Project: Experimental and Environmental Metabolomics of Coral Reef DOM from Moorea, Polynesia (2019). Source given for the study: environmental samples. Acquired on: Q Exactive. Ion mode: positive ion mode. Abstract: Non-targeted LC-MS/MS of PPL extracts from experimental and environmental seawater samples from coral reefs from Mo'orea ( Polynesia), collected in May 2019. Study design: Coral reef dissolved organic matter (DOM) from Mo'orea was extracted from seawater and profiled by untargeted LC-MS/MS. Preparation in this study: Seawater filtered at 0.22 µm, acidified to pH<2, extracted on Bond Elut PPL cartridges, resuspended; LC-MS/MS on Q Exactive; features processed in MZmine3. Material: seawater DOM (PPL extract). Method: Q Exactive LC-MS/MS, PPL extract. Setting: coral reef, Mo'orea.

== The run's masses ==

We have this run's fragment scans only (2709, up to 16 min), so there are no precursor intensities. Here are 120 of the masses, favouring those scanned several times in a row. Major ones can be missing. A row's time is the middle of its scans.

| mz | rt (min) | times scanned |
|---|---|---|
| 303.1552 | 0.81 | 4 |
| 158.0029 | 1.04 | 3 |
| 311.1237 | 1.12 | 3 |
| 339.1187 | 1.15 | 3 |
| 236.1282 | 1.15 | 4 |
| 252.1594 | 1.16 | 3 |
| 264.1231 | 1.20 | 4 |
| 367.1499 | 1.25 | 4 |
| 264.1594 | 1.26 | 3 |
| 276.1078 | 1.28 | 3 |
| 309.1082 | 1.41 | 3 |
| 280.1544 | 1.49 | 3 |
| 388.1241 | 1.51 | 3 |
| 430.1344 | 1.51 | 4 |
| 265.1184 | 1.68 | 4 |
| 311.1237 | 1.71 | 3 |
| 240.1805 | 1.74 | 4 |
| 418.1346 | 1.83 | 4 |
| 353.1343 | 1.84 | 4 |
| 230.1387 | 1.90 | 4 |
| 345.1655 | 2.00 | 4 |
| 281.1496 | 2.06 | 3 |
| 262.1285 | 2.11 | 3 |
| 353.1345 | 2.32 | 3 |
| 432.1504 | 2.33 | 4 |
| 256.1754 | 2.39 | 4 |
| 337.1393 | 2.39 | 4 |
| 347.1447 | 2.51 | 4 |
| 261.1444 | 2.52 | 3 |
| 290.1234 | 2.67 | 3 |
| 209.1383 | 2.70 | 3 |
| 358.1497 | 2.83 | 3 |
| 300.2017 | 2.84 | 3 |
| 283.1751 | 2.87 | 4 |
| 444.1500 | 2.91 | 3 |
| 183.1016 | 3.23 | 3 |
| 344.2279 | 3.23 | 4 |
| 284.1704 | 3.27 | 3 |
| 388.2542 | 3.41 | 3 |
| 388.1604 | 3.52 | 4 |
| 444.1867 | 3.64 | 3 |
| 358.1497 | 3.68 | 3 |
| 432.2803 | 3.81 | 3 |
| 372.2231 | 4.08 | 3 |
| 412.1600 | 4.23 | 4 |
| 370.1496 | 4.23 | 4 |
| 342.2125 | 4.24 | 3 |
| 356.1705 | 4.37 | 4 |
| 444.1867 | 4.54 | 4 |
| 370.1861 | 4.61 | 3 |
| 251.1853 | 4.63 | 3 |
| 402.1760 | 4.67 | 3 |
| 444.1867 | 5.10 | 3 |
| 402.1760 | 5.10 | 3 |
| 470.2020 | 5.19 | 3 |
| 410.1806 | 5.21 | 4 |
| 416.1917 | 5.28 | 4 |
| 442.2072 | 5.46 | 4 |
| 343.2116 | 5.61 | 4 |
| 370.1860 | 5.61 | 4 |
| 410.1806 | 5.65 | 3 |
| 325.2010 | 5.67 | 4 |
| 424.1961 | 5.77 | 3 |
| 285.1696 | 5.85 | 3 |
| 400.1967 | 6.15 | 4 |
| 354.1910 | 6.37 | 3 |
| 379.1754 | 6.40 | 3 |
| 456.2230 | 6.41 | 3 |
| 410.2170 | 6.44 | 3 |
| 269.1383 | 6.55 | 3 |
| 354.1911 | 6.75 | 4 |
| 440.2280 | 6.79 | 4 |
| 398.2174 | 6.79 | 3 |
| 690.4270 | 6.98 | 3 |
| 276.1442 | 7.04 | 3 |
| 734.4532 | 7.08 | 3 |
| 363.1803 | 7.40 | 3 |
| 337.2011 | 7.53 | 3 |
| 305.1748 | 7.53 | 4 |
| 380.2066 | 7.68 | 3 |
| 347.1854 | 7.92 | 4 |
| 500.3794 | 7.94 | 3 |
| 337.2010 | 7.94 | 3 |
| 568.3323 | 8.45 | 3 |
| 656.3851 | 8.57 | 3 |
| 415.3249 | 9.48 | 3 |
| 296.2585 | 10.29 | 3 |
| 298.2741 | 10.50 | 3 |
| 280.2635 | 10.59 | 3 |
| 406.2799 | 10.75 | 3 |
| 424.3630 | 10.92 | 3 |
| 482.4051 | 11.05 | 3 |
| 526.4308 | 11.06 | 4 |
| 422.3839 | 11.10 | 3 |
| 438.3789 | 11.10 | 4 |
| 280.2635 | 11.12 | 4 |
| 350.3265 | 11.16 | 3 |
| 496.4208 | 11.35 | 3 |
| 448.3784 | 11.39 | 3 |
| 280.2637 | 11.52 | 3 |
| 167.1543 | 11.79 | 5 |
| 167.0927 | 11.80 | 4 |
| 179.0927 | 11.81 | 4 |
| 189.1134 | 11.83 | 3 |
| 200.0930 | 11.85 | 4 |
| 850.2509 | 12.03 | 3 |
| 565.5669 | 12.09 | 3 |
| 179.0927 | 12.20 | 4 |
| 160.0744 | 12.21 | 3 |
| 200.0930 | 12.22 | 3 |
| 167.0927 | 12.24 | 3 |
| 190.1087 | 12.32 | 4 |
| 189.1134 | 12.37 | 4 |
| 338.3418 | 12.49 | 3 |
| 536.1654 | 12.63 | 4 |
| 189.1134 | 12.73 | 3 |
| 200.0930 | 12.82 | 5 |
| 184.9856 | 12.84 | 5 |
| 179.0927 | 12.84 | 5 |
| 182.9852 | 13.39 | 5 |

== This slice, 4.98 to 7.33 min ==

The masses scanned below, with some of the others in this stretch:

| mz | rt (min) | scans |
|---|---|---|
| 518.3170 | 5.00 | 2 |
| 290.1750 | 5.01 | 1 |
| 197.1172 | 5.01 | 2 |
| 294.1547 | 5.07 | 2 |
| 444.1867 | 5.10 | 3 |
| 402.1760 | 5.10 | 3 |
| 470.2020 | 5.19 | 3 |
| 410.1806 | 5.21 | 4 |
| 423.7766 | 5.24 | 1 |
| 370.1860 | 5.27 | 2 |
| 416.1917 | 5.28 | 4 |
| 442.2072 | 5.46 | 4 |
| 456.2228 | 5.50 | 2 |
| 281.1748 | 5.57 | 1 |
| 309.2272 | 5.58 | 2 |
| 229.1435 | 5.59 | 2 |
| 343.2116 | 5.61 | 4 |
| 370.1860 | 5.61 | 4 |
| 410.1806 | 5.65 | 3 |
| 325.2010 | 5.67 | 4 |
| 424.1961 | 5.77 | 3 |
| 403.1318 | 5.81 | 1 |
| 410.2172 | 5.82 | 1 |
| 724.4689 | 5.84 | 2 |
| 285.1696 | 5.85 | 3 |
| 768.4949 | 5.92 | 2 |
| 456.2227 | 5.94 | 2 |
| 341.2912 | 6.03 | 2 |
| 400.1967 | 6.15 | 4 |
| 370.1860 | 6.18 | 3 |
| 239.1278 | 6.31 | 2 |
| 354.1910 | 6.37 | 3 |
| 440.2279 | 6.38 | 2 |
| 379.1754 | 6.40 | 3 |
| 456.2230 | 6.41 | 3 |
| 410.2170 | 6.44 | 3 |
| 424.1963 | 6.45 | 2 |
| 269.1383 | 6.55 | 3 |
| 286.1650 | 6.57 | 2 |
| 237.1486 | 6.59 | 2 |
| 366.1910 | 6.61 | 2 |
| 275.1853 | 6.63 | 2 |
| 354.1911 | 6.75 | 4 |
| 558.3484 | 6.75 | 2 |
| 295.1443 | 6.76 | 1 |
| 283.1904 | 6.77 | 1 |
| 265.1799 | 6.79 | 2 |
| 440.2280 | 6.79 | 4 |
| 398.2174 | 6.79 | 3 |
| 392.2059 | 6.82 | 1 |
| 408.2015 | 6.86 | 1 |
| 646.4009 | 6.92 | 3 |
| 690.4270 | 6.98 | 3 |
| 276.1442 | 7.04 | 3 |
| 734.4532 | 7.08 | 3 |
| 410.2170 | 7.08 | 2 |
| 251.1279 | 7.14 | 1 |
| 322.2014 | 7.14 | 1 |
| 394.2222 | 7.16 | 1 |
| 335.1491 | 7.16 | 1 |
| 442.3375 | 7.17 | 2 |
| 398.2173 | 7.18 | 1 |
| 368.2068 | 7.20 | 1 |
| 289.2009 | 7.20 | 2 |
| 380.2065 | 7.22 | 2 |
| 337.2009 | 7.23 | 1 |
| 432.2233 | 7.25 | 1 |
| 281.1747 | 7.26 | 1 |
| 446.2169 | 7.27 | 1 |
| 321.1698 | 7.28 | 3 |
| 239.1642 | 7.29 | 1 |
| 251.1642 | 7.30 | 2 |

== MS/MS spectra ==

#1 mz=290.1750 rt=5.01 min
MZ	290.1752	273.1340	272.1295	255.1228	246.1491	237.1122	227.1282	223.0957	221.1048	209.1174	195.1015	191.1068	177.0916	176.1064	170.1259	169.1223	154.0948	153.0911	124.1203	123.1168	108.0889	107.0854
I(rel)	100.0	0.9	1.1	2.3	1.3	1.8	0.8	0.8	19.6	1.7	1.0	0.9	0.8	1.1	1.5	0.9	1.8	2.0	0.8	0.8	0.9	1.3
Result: Best ion formula, uncertain: C17H24NO3+. Another ion of the same compound would help confirm this. (p = 0.71).
Peak formulas, by exact mass:
- 107.0854 C8H11+
- 123.1168 C9H15+
- 153.0911 C9H13O2+
- 169.1223 C10H17O2+
- 176.1064 C11H14NO+
- 177.0916 C11H13O2+
- 191.1068 C12H15O2+ (loss of C5H9NO)
- 195.1015 C11H15O3+ (loss of C6H9N)
- 209.1174 C12H17O3+ (loss of C5H7N)
- 221.1048 C12H15NO3+•
- 246.1491 C15H20NO2+ (loss of C2H4O)
- 290.1752 C17H24NO3+ precursor

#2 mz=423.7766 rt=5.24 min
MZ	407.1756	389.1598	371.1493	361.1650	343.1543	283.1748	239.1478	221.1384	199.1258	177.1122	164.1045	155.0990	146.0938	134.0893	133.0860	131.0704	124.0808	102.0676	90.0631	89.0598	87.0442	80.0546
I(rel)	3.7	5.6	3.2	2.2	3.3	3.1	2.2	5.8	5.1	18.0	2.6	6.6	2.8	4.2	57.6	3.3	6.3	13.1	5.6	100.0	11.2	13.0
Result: Fragments with one fitting formula: 133.0860 C6H13O3+, 89.0598 C4H9O2+, 87.0442 C4H7O2+.

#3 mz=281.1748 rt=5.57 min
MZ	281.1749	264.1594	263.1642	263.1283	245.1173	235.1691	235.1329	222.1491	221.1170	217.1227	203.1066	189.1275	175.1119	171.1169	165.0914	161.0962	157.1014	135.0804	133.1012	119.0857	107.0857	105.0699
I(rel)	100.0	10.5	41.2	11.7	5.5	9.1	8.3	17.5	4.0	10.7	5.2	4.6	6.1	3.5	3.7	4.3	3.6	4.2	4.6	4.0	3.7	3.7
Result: Ion C16H25O4+, likely [M+H]+ of C16H24O4; structure open. (p = 0.88).
Peak formulas, by exact mass:
- 105.0699 C8H9+
- 107.0857 C8H11+
- 119.0857 C9H11+
- 133.1012 C10H13+
- 135.0804 C9H11O+
- 161.0962 C11H13O+
- 165.0914 C10H13O2+
- 171.1169 C13H15+
- 175.1119 C12H15O+
- 189.1275 C13H17O+ (loss of C3H8O3)
- 203.1066 C13H15O2+
- 217.1227 C14H17O2+
- 221.1170 C13H17O3+ (loss of C3H8O)
- 235.1329 C14H19O3+ (loss of C2H6O)
- 235.1691 C15H23O2+ (loss of CH2O2)
- 263.1642 C16H23O3+ (loss of H2O)
- 281.1749 C16H25O4+ precursor

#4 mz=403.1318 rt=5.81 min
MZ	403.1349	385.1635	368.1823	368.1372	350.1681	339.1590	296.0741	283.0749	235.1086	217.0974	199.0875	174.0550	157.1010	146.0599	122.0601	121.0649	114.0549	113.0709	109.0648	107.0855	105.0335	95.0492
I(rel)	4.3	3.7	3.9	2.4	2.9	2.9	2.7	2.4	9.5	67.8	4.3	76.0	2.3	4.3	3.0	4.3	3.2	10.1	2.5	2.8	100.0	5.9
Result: Fragments with one fitting formula: 113.0709 C5H9N2O+, 95.0492 C6H7O+. Ranked ion formulas (unconfirmed): C20H23N2O5S+, score 0.34.

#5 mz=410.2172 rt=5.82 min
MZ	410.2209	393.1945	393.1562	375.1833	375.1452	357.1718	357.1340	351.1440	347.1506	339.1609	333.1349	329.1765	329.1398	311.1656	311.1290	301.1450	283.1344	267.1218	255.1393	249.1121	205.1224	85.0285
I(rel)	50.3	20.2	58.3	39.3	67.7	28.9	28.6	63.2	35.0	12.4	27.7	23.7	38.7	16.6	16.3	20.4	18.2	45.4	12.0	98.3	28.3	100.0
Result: Losses from the precursor: C3H9N to 351.1440. Fragments with one fitting formula: 85.0285 C4H5O2+.

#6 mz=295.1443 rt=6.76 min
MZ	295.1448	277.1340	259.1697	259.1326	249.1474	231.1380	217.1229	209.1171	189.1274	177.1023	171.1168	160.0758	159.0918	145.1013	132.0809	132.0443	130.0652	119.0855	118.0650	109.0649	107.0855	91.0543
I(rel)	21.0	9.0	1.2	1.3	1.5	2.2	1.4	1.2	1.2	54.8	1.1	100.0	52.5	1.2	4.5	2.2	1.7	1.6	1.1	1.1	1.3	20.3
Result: Ion C18H19N2O2+, likely [M+H]+ of C18H18N2O2; structure open. (p = 0.99).
Candidates for C18H18N2O2 [M+H]+, with the chance of each:
- O=C(Cc1ccccc1)NCCc1c[nH]c2ccc(O)cc12 (in silico): 0.06
- N-[2-(2-oxo-1,3-dihydroindol-3-yl)ethyl]-2-phenylacetamide, O=C(Cc1ccccc1)NCCC1C(=O)Nc2ccccc21: 0.04
- not listed: 0.90
Peak formulas, by exact mass:
- 91.0543 C7H7+
- 132.0809 C9H10N+
- 159.0918 C10H11N2+
- 160.0758 C10H10NO+
- 177.1023 C10H13N2O+
- 277.1340 C18H17N2O+ (loss of H2O)
- 295.1448 C18H19N2O2+ precursor

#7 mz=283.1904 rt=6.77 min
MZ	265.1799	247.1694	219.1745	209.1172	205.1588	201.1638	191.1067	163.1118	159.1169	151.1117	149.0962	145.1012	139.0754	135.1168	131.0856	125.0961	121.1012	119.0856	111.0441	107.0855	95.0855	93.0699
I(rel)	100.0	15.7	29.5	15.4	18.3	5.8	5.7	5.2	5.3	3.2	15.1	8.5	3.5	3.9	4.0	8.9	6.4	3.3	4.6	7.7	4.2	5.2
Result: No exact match. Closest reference: 3-(5,6-dihydroxyheptyl)-4-methyl-2H-furan-5-one, CC1=C(CCCCC(O)C(C)O)COC1=O ([M+H]+ 229.1434), shifted by +54.0470 (+C4H6). Formula C16H26O4, [M+H]+. The formula is firmer than the structure.
Peak formulas, by exact mass:
- 93.0699 C7H9+
- 95.0855 C7H11+
- 107.0855 C8H11+
- 119.0856 C9H11+
- 121.1012 C9H13+
- 125.0961 C8H13O+
- 131.0856 C10H11+
- 135.1168 C10H15+
- 139.0754 C8H11O2+
- 145.1012 C11H13+
- 149.0962 C10H13O+
- 151.1117 C10H15O+
- 163.1118 C11H15O+
- 201.1638 C15H21+
- 219.1745 C15H23O+ (loss of CH2O2 + H2O)
- 247.1694 C16H23O2+ (loss of 2 H2O)
- 265.1799 C16H25O3+ (loss of H2O)

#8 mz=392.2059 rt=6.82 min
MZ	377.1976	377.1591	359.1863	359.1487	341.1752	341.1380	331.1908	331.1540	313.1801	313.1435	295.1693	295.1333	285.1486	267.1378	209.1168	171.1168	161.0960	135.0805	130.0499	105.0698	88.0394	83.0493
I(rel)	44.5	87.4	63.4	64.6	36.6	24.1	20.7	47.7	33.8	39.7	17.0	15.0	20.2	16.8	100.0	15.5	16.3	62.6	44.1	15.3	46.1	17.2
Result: Reads as metal adduct ion. (p = 0.56)

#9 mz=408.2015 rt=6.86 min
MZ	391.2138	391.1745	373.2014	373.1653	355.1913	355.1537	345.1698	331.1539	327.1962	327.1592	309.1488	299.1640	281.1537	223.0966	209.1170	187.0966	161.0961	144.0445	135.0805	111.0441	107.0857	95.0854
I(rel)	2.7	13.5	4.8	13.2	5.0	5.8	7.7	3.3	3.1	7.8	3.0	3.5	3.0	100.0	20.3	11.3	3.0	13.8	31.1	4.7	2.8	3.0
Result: Ion C21H30NO7+, likely [M+NH4]+ of C21H26O7; structure open. (p = 0.99). Class: Benzene and substituted derivatives.
Candidates for C21H26O7 [M+NH4]+, with the chance of each:
- CC(C)(c1ccc(OCC(O)CO)cc1)c1ccc(OCC(O)C(=O)O)cc1 (in silico): 0.21
- not listed: 0.79
Peak formulas, by exact mass:
- 111.0441 C6H7O2+
- 135.0805 C9H11O+
- 187.0966 C9H15O4+
- 209.1170 C12H17O3+
- 223.0966 C12H15O4+
- 327.1592 C20H23O4+
- 345.1698 C20H25O5+ (loss of CH5NO2)
- 355.1537 C21H23O5+ (loss of 2 H2O + NH3)
- 373.1653 C21H25O6+ (loss of H2O + NH3)
- 391.1745 C21H27O7+ (loss of NH3)

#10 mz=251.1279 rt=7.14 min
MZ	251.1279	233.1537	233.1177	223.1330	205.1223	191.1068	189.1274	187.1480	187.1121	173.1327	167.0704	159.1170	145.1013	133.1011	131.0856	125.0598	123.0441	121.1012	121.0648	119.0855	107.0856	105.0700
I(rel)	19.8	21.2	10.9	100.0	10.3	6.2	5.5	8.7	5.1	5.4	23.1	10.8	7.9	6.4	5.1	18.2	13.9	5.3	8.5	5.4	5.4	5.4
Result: Composition C14H19O4+; not identified further. May be an in-source fragment. (p = 1.00).
Peak formulas, by exact mass:
- 105.0700 C8H9+
- 107.0856 C8H11+
- 119.0855 C9H11+
- 121.0648 C8H9O+
- 121.1012 C9H13+
- 123.0441 C7H7O2+
- 125.0598 C7H9O2+
- 131.0856 C10H11+
- 133.1011 C10H13+
- 145.1013 C11H13+
- 159.1170 C12H15+ (loss of C2H4O4)
- 167.0704 C9H11O3+ (loss of C5H8O)
- 173.1327 C13H17+ (loss of CH2O4)
- 187.1121 C13H15O+ (loss of CH2O2 + H2O)
- 189.1274 C13H17O+ (loss of CH2O3)
- 191.1068 C12H15O2+ (loss of C2H4O2)
- 205.1223 C13H17O2+ (loss of CH2O2)
- 223.1330 C13H19O3+ (loss of CO)
- 233.1177 C14H17O3+ (loss of H2O)
- 251.1279 C14H19O4+ precursor

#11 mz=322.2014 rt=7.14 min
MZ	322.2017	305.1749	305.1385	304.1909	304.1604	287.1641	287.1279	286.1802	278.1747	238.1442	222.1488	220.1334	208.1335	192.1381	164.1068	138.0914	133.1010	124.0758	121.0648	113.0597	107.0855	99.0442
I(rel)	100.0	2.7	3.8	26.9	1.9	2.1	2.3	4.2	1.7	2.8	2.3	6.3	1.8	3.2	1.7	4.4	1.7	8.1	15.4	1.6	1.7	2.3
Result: Composition C18H28NO4+; not identified further. (p = 1.00).
Peak formulas, by exact mass:
- 99.0442 C5H7O2+
- 107.0855 C8H11+
- 113.0597 C6H9O2+
- 121.0648 C8H9O+
- 124.0758 C7H10NO+
- 133.1010 C10H13+
- 138.0914 C8H12NO+
- 164.1068 C10H14NO+
- 192.1381 C12H18NO+
- 208.1335 C12H18NO2+
- 220.1334 C13H18NO2+
- 222.1488 C13H20NO2+
- 238.1442 C13H20NO3+ (loss of C5H8O)
- 278.1747 C16H24NO3+ (loss of C2H4O)
- 286.1802 C18H24NO2+ (loss of 2 H2O)
- 287.1641 C18H23O3+ (loss of H2O + NH3)
- 304.1909 C18H26NO3+ (loss of H2O)
- 305.1749 C18H25O4+ (loss of NH3)
- 322.2017 C18H28NO4+ precursor

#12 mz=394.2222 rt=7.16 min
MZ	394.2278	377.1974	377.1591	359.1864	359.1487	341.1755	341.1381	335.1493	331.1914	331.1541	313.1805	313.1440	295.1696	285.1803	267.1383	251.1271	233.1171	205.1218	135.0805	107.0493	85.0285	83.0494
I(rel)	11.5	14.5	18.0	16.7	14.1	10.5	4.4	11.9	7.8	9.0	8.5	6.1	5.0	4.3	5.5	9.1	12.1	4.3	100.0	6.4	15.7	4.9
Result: Ion C21H32NO6+, likely [M+NH4]+ of C21H28O6; structure open. (p = 0.96).
Peak formulas, by exact mass:
- 83.0494 C5H7O+
- 85.0285 C4H5O2+
- 107.0493 C7H7O+
- 135.0805 C9H11O+
- 205.1218 C13H17O2+
- 233.1171 C14H17O3+
- 251.1271 C14H19O4+
- 267.1383 C18H19O2+
- 295.1696 C20H23O2+
- 313.1440 C19H21O4+
- 313.1805 C20H25O3+
- 331.1541 C19H23O5+
- 331.1914 C20H27O4+ (loss of CH5NO2)
- 335.1493 C18H23O6+ (loss of C3H9N)
- 341.1755 C21H25O4+ (loss of 2 H2O + NH3)
- 359.1864 C21H27O5+ (loss of H2O + NH3)

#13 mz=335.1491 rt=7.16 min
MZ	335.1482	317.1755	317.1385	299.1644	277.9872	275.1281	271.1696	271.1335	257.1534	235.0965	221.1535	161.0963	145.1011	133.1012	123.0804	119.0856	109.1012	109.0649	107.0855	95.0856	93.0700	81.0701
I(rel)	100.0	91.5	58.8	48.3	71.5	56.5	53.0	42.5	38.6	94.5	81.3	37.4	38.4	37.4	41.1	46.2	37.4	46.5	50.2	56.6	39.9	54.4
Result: Composition C18H23O6+; not identified further. (p = 0.94).
Peak formulas, by exact mass:
- 81.0701 C6H9+
- 93.0700 C7H9+
- 95.0856 C7H11+
- 107.0855 C8H11+
- 109.0649 C7H9O+
- 109.1012 C8H13+
- 119.0856 C9H11+
- 123.0804 C8H11O+
- 133.1012 C10H13+
- 145.1011 C11H13+
- 161.0963 C11H13O+
- 221.1535 C14H21O2+
- 235.0965 C13H15O4+
- 257.1534 C17H21O2+ (loss of CH2O4)
- 271.1335 C17H19O3+ (loss of CH2O2 + H2O)
- 275.1281 C16H19O4+ (loss of C2H4O2)
- 317.1385 C18H21O5+ (loss of H2O)
- 335.1482 C18H23O6+ precursor

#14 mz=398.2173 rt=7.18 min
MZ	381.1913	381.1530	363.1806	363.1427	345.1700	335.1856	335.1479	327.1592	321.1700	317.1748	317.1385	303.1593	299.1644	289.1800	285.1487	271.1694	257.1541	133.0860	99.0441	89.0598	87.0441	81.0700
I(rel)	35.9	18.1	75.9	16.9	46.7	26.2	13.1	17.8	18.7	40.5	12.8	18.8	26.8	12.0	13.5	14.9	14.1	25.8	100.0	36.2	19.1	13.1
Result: Ion C20H32NO7+, likely [M+NH4]+ of C20H28O7; structure open. (p = 0.96).
Peak formulas, by exact mass:
- 81.0700 C6H9+
- 87.0441 C4H7O2+
- 89.0598 C4H9O2+
- 99.0441 C5H7O2+
- 133.0860 C6H13O3+
- 257.1541 C17H21O2+
- 271.1694 C18H23O2+
- 285.1487 C18H21O3+
- 289.1800 C18H25O3+
- 299.1644 C19H23O3+
- 303.1593 C18H23O4+
- 317.1385 C18H21O5+
- 317.1748 C19H25O4+
- 321.1700 C18H25O5+ (loss of C2H7NO2)
- 327.1592 C20H23O4+
- 335.1856 C19H27O5+ (loss of CH5NO2)
- 345.1700 C20H25O5+ (loss of 2 H2O + NH3)
- 363.1806 C20H27O6+ (loss of H2O + NH3)
- 381.1913 C20H29O7+ (loss of NH3)

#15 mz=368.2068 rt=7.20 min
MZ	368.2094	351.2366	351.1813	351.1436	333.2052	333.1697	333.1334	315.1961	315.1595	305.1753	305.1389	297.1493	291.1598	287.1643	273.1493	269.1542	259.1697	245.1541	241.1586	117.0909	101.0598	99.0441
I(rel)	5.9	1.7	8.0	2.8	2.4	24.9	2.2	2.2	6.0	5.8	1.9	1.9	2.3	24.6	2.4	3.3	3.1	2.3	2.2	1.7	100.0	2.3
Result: Ion C19H30NO6+, likely [M+NH4]+ of C19H26O6; structure open. (p = 0.92).
Peak formulas, by exact mass:
- 101.0598 C5H9O2+
- 287.1643 C18H23O3+
- 305.1753 C18H25O4+ (loss of CH5NO2)
- 315.1595 C19H23O4+ (loss of 2 H2O + NH3)
- 333.1697 C19H25O5+ (loss of H2O + NH3)
- 351.1813 C19H27O6+ (loss of NH3)
- 368.2094 C19H30NO6+ precursor

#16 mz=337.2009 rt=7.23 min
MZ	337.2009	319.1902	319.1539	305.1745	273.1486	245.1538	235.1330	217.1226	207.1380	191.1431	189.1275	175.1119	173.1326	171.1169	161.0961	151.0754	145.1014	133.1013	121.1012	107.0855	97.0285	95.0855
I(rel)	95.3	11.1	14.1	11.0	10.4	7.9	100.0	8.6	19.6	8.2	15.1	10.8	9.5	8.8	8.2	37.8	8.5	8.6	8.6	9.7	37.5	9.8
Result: Composition C19H29O5+; not identified further. (p = 1.00).
Peak formulas, by exact mass:
- 95.0855 C7H11+
- 97.0285 C5H5O2+
- 107.0855 C8H11+
- 121.1012 C9H13+
- 133.1013 C10H13+
- 145.1014 C11H13+
- 151.0754 C9H11O2+
- 161.0961 C11H13O+
- 171.1169 C13H15+
- 173.1326 C13H17+
- 175.1119 C12H15O+
- 189.1275 C13H17O+
- 191.1431 C13H19O+
- 207.1380 C13H19O2+
- 217.1226 C14H17O2+
- 235.1330 C14H19O3+
- 245.1538 C16H21O2+ (loss of C3H8O3)
- 273.1486 C17H21O3+
- 305.1745 C18H25O4+ (loss of CH4O)
- 319.1902 C19H27O4+ (loss of H2O)
- 337.2009 C19H29O5+ precursor

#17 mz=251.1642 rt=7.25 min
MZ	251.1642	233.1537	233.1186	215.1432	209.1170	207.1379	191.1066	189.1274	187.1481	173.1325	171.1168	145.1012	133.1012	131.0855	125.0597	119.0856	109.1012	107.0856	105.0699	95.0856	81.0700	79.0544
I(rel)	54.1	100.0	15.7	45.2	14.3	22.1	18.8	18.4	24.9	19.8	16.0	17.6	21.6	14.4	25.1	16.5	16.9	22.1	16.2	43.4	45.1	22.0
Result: Composition C15H23O3+; not identified further. (p = 1.00).
Peak formulas, by exact mass:
- 79.0544 C6H7+
- 81.0700 C6H9+
- 95.0856 C7H11+
- 105.0699 C8H9+
- 107.0856 C8H11+
- 109.1012 C8H13+
- 119.0856 C9H11+
- 125.0597 C7H9O2+
- 131.0855 C10H11+
- 133.1012 C10H13+
- 145.1012 C11H13+
- 171.1168 C13H15+
- 173.1325 C13H17+ (loss of C2H6O3)
- 187.1481 C14H19+ (loss of CH2O2 + H2O)
- 189.1274 C13H17O+ (loss of C2H6O2)
- 191.1066 C12H15O2+ (loss of C3H8O)
- 207.1379 C13H19O2+ (loss of C2H4O)
- 209.1170 C12H17O3+ (loss of C3H6)
- 215.1432 C15H19O+ (loss of 2 H2O)
- 233.1537 C15H21O2+ (loss of H2O)
- 251.1642 C15H23O3+ precursor

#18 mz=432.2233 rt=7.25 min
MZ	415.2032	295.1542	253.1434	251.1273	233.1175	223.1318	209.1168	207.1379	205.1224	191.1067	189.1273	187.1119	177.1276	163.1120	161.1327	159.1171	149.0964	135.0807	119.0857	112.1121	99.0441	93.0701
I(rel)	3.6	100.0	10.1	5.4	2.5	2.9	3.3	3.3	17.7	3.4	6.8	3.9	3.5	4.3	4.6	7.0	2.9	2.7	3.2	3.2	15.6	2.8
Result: Best ion formula, uncertain: C20H34NO9+. (p = 0.58).
Peak formulas, by exact mass:
- 99.0441 C5H7O2+
- 159.1171 C12H15+
- 161.1327 C12H17+
- 163.1120 C11H15O+
- 189.1273 C13H17O+
- 205.1224 C13H17O2+
- 251.1273 C14H19O4+
- 253.1434 C14H21O4+
- 295.1542 C16H23O5+

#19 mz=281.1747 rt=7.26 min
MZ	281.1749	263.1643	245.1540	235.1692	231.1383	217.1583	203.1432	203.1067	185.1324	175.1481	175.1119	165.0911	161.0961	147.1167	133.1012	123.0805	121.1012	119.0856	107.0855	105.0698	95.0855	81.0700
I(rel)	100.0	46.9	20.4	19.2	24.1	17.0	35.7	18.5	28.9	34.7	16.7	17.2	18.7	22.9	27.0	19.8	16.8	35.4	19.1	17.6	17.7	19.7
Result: Composition C16H25O4+; not identified further. (p = 1.00).
Peak formulas, by exact mass:
- 81.0700 C6H9+
- 95.0855 C7H11+
- 105.0698 C8H9+
- 107.0855 C8H11+
- 119.0856 C9H11+
- 121.1012 C9H13+
- 123.0805 C8H11O+
- 133.1012 C10H13+
- 147.1167 C11H15+
- 161.0961 C11H13O+
- 165.0911 C10H13O2+
- 175.1119 C12H15O+
- 175.1481 C13H19+
- 185.1324 C14H17+
- 203.1067 C13H15O2+
- 203.1432 C14H19O+ (loss of C2H6O3)
- 217.1583 C15H21O+ (loss of CH2O2 + H2O)
- 231.1383 C15H19O2+
- 235.1692 C15H23O2+ (loss of CH2O2)
- 245.1540 C16H21O2+ (loss of 2 H2O)
- 263.1643 C16H23O3+ (loss of H2O)
- 281.1749 C16H25O4+ precursor

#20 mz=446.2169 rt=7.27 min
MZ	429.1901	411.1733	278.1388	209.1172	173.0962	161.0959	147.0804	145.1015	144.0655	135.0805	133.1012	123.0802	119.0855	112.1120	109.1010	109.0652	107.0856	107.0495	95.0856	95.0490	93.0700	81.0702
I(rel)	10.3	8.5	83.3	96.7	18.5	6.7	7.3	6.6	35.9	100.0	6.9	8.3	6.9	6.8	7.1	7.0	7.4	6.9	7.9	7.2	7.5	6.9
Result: Composition C24H32NO7+; not identified further. (p = 0.98). Class: Benzene and substituted derivatives.
Peak formulas, by exact mass:
- 81.0702 C6H9+
- 93.0700 C7H9+
- 95.0490 C6H7O+
- 95.0856 C7H11+
- 107.0495 C7H7O+
- 107.0856 C8H11+
- 109.0652 C7H9O+
- 109.1010 C8H13+
- 112.1120 C7H14N+
- 119.0855 C9H11+
- 123.0802 C8H11O+
- 133.1012 C10H13+
- 135.0805 C9H11O+
- 144.0655 C6H10NO3+
- 145.1015 C11H13+
- 147.0804 C10H11O+
- 161.0959 C11H13O+
- 173.0962 C12H13O+
- 209.1172 C12H17O3+
- 278.1388 C15H20NO4+
- 429.1901 C24H29O7+ (loss of NH3)

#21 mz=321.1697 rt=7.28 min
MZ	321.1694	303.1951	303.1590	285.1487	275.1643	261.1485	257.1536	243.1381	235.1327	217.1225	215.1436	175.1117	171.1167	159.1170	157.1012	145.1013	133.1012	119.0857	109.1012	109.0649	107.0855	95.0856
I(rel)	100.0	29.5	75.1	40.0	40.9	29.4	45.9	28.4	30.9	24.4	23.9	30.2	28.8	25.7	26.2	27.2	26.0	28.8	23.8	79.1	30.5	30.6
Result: Composition C18H25O5+; not identified further. (p = 1.00).
Peak formulas, by exact mass:
- 95.0856 C7H11+
- 107.0855 C8H11+
- 109.0649 C7H9O+
- 109.1012 C8H13+
- 119.0857 C9H11+
- 133.1012 C10H13+
- 145.1013 C11H13+
- 157.1012 C12H13+
- 159.1170 C12H15+
- 171.1167 C13H15+
- 175.1117 C12H15O+
- 215.1436 C15H19O+
- 217.1225 C14H17O2+
- 235.1327 C14H19O3+ (loss of C4H6O2)
- 243.1381 C16H19O2+ (loss of C2H6O3)
- 257.1536 C17H21O2+ (loss of CH2O2 + H2O)
- 261.1485 C16H21O3+ (loss of C2H4O2)
- 275.1643 C17H23O3+ (loss of CH2O2)
- 285.1487 C18H21O3+ (loss of 2 H2O)
- 303.1590 C18H23O4+ (loss of H2O)
- 321.1694 C18H25O5+ precursor

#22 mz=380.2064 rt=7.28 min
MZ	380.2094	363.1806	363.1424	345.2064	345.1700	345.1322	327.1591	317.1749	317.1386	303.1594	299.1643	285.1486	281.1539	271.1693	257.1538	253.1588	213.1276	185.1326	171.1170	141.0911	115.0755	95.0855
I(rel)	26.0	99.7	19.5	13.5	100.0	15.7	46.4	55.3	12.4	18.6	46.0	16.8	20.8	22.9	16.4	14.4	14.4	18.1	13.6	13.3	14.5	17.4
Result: Ion C20H30NO6+, likely [M+NH4]+ of C20H26O6; structure open. (p = 0.97).
Peak formulas, by exact mass:
- 95.0855 C7H11+
- 115.0755 C6H11O2+
- 141.0911 C8H13O2+
- 171.1170 C13H15+
- 185.1326 C14H17+
- 213.1276 C15H17O+
- 253.1588 C18H21O+
- 257.1538 C17H21O2+
- 271.1693 C18H23O2+
- 281.1539 C19H21O2+
- 285.1486 C18H21O3+
- 299.1643 C19H23O3+
- 303.1594 C18H23O4+ (loss of C2H7NO2)
- 317.1386 C18H21O5+
- 317.1749 C19H25O4+ (loss of CH5NO2)
- 327.1591 C20H23O4+ (loss of 2 H2O + NH3)
- 345.1700 C20H25O5+ (loss of H2O + NH3)
- 363.1806 C20H27O6+ (loss of NH3)
- 380.2094 C20H30NO6+ precursor

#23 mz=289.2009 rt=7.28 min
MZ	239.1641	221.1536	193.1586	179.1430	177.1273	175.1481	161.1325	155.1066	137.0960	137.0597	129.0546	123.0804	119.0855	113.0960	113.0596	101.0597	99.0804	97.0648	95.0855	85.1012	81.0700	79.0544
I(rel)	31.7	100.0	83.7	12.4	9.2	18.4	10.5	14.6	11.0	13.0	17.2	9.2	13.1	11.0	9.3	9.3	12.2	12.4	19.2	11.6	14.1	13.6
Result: Ion C15H29O5+, likely [M+H]+ of C15H28O5; structure open. (p = 1.00).
Peak formulas, by exact mass:
- 79.0544 C6H7+
- 81.0700 C6H9+
- 85.1012 C6H13+
- 95.0855 C7H11+
- 97.0648 C6H9O+
- 99.0804 C6H11O+
- 101.0597 C5H9O2+
- 113.0596 C6H9O2+
- 113.0960 C7H13O+
- 119.0855 C9H11+
- 123.0804 C8H11O+
- 129.0546 C6H9O3+
- 137.0597 C8H9O2+
- 137.0960 C9H13O+
- 155.1066 C9H15O2+
- 161.1325 C12H17+
- 175.1481 C13H19+
- 177.1273 C12H17O+
- 179.1430 C12H19O+
- 193.1586 C13H21O+
- 221.1536 C14H21O2+
- 239.1641 C14H23O3+

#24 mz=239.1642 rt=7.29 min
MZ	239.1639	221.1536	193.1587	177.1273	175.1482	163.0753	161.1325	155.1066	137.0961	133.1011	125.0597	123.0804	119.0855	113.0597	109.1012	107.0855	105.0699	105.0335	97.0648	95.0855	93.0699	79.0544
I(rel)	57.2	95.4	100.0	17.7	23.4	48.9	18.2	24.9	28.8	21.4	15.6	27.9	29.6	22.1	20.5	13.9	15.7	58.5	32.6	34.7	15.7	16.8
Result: Composition C14H23O3+; not identified further. (p = 1.00).
Peak formulas, by exact mass:
- 79.0544 C6H7+
- 93.0699 C7H9+
- 95.0855 C7H11+
- 97.0648 C6H9O+
- 105.0335 C7H5O+
- 105.0699 C8H9+
- 107.0855 C8H11+
- 109.1012 C8H13+
- 113.0597 C6H9O2+
- 119.0855 C9H11+
- 123.0804 C8H11O+
- 125.0597 C7H9O2+
- 133.1011 C10H13+
- 137.0961 C9H13O+
- 155.1066 C9H15O2+ (loss of C5H8O)
- 161.1325 C12H17+ (loss of C2H6O3)
- 175.1482 C13H19+ (loss of CH2O2 + H2O)
- 177.1273 C12H17O+ (loss of C2H6O2)
- 193.1587 C13H21O+ (loss of CH2O2)
- 221.1536 C14H21O2+ (loss of H2O)
- 239.1639 C14H23O3+ precursor

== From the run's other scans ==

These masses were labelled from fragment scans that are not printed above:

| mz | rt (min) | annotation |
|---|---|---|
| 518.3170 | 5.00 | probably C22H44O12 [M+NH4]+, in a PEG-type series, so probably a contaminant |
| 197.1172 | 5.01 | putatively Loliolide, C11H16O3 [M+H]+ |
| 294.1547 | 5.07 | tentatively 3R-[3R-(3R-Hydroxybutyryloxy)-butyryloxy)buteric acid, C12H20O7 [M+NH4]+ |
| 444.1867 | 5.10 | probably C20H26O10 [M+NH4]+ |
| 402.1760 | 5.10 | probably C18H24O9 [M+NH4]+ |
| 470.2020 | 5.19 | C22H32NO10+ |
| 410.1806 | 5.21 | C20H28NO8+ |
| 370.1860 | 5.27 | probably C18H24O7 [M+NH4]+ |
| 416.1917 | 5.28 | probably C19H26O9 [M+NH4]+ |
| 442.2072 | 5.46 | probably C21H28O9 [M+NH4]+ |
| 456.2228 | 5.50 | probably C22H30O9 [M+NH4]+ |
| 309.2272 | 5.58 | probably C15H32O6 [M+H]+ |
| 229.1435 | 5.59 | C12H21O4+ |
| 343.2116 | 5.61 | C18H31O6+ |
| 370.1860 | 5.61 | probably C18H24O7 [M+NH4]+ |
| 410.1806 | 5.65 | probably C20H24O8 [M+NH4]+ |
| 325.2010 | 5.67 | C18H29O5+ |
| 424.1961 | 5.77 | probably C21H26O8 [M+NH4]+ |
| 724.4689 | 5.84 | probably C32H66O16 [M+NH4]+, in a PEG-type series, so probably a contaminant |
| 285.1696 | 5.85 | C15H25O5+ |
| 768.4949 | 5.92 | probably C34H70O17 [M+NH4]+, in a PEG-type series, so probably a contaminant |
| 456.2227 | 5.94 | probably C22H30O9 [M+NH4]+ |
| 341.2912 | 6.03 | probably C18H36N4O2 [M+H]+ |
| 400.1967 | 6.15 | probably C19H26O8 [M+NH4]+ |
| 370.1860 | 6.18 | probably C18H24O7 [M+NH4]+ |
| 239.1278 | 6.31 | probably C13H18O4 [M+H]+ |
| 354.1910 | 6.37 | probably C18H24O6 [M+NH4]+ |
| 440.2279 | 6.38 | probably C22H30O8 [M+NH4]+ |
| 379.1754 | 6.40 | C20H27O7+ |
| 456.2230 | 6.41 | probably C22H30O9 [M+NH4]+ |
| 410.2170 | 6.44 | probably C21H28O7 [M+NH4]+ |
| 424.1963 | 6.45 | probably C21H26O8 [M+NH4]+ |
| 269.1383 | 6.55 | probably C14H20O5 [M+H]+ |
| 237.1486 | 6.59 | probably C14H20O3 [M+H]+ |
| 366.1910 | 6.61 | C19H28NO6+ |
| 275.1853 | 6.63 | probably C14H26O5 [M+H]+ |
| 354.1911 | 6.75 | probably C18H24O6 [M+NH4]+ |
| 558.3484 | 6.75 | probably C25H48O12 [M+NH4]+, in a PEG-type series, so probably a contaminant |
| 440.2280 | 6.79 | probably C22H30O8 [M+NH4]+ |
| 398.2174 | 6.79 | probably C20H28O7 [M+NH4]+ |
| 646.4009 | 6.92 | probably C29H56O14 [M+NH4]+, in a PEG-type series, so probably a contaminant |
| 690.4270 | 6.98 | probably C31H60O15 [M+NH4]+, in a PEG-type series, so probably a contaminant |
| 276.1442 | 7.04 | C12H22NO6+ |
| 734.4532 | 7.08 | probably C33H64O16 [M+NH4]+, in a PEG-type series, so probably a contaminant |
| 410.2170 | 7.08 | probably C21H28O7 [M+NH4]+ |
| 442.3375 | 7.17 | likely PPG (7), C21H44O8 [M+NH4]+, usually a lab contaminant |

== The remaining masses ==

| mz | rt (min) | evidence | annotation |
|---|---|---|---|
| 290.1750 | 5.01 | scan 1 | tentatively C17H24NO3+ |
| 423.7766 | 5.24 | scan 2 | unknown |
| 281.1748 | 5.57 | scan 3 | probably C16H24O4 [M+H]+ |
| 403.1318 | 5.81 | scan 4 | unknown |
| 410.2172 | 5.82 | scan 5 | unknown |
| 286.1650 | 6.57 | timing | probably [M+NH4]+ of the molecule that gives 269.1383 (C14H20O5) |
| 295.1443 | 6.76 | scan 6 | probably C18H18N2O2 [M+H]+ |
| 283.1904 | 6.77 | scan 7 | probably C16H26O4 [M+H]+ |
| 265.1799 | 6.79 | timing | probably [M+H-H2O]+ of the molecule that gives 283.1904 (C16H26O4) |
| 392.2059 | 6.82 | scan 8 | probably a metal adduct ion |
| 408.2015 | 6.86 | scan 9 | probably C21H26O7 [M+NH4]+ |
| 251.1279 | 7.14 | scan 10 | C14H19O4+ |
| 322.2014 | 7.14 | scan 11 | C18H28NO4+ |
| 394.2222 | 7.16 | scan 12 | probably C21H28O6 [M+NH4]+ |
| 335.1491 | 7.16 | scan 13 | C18H23O6+ |
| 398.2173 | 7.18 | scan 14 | probably C20H28O7 [M+NH4]+ |
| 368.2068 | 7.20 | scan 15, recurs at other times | probably C19H26O6 [M+NH4]+ (perhaps background, or a peak's tail) |
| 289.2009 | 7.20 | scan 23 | probably C15H28O5 [M+H]+ |
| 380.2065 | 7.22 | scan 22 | probably C20H26O6 [M+NH4]+ |
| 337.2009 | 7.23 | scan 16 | C19H29O5+ |
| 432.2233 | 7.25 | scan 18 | tentatively C20H34NO9+ |
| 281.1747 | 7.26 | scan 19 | C16H25O4+ |
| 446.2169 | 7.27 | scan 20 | C24H32NO7+ |
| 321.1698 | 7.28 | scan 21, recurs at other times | C18H25O5+ (perhaps background, or a peak's tail) |
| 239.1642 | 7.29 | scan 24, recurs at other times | C14H23O3+ (perhaps background, or a peak's tail) |
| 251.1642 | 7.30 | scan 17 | C15H23O3+ |

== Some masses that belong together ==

- At 6.55 min, 2 masses probably come from one molecule, C14H20O5: 269.1383 [M+H]+ and 286.1650 [M+NH4]+.
- At 6.77 min, 2 masses probably come from one molecule, C16H26O4: 283.1904 [M+H]+ and 265.1799 [M+H-H2O]+.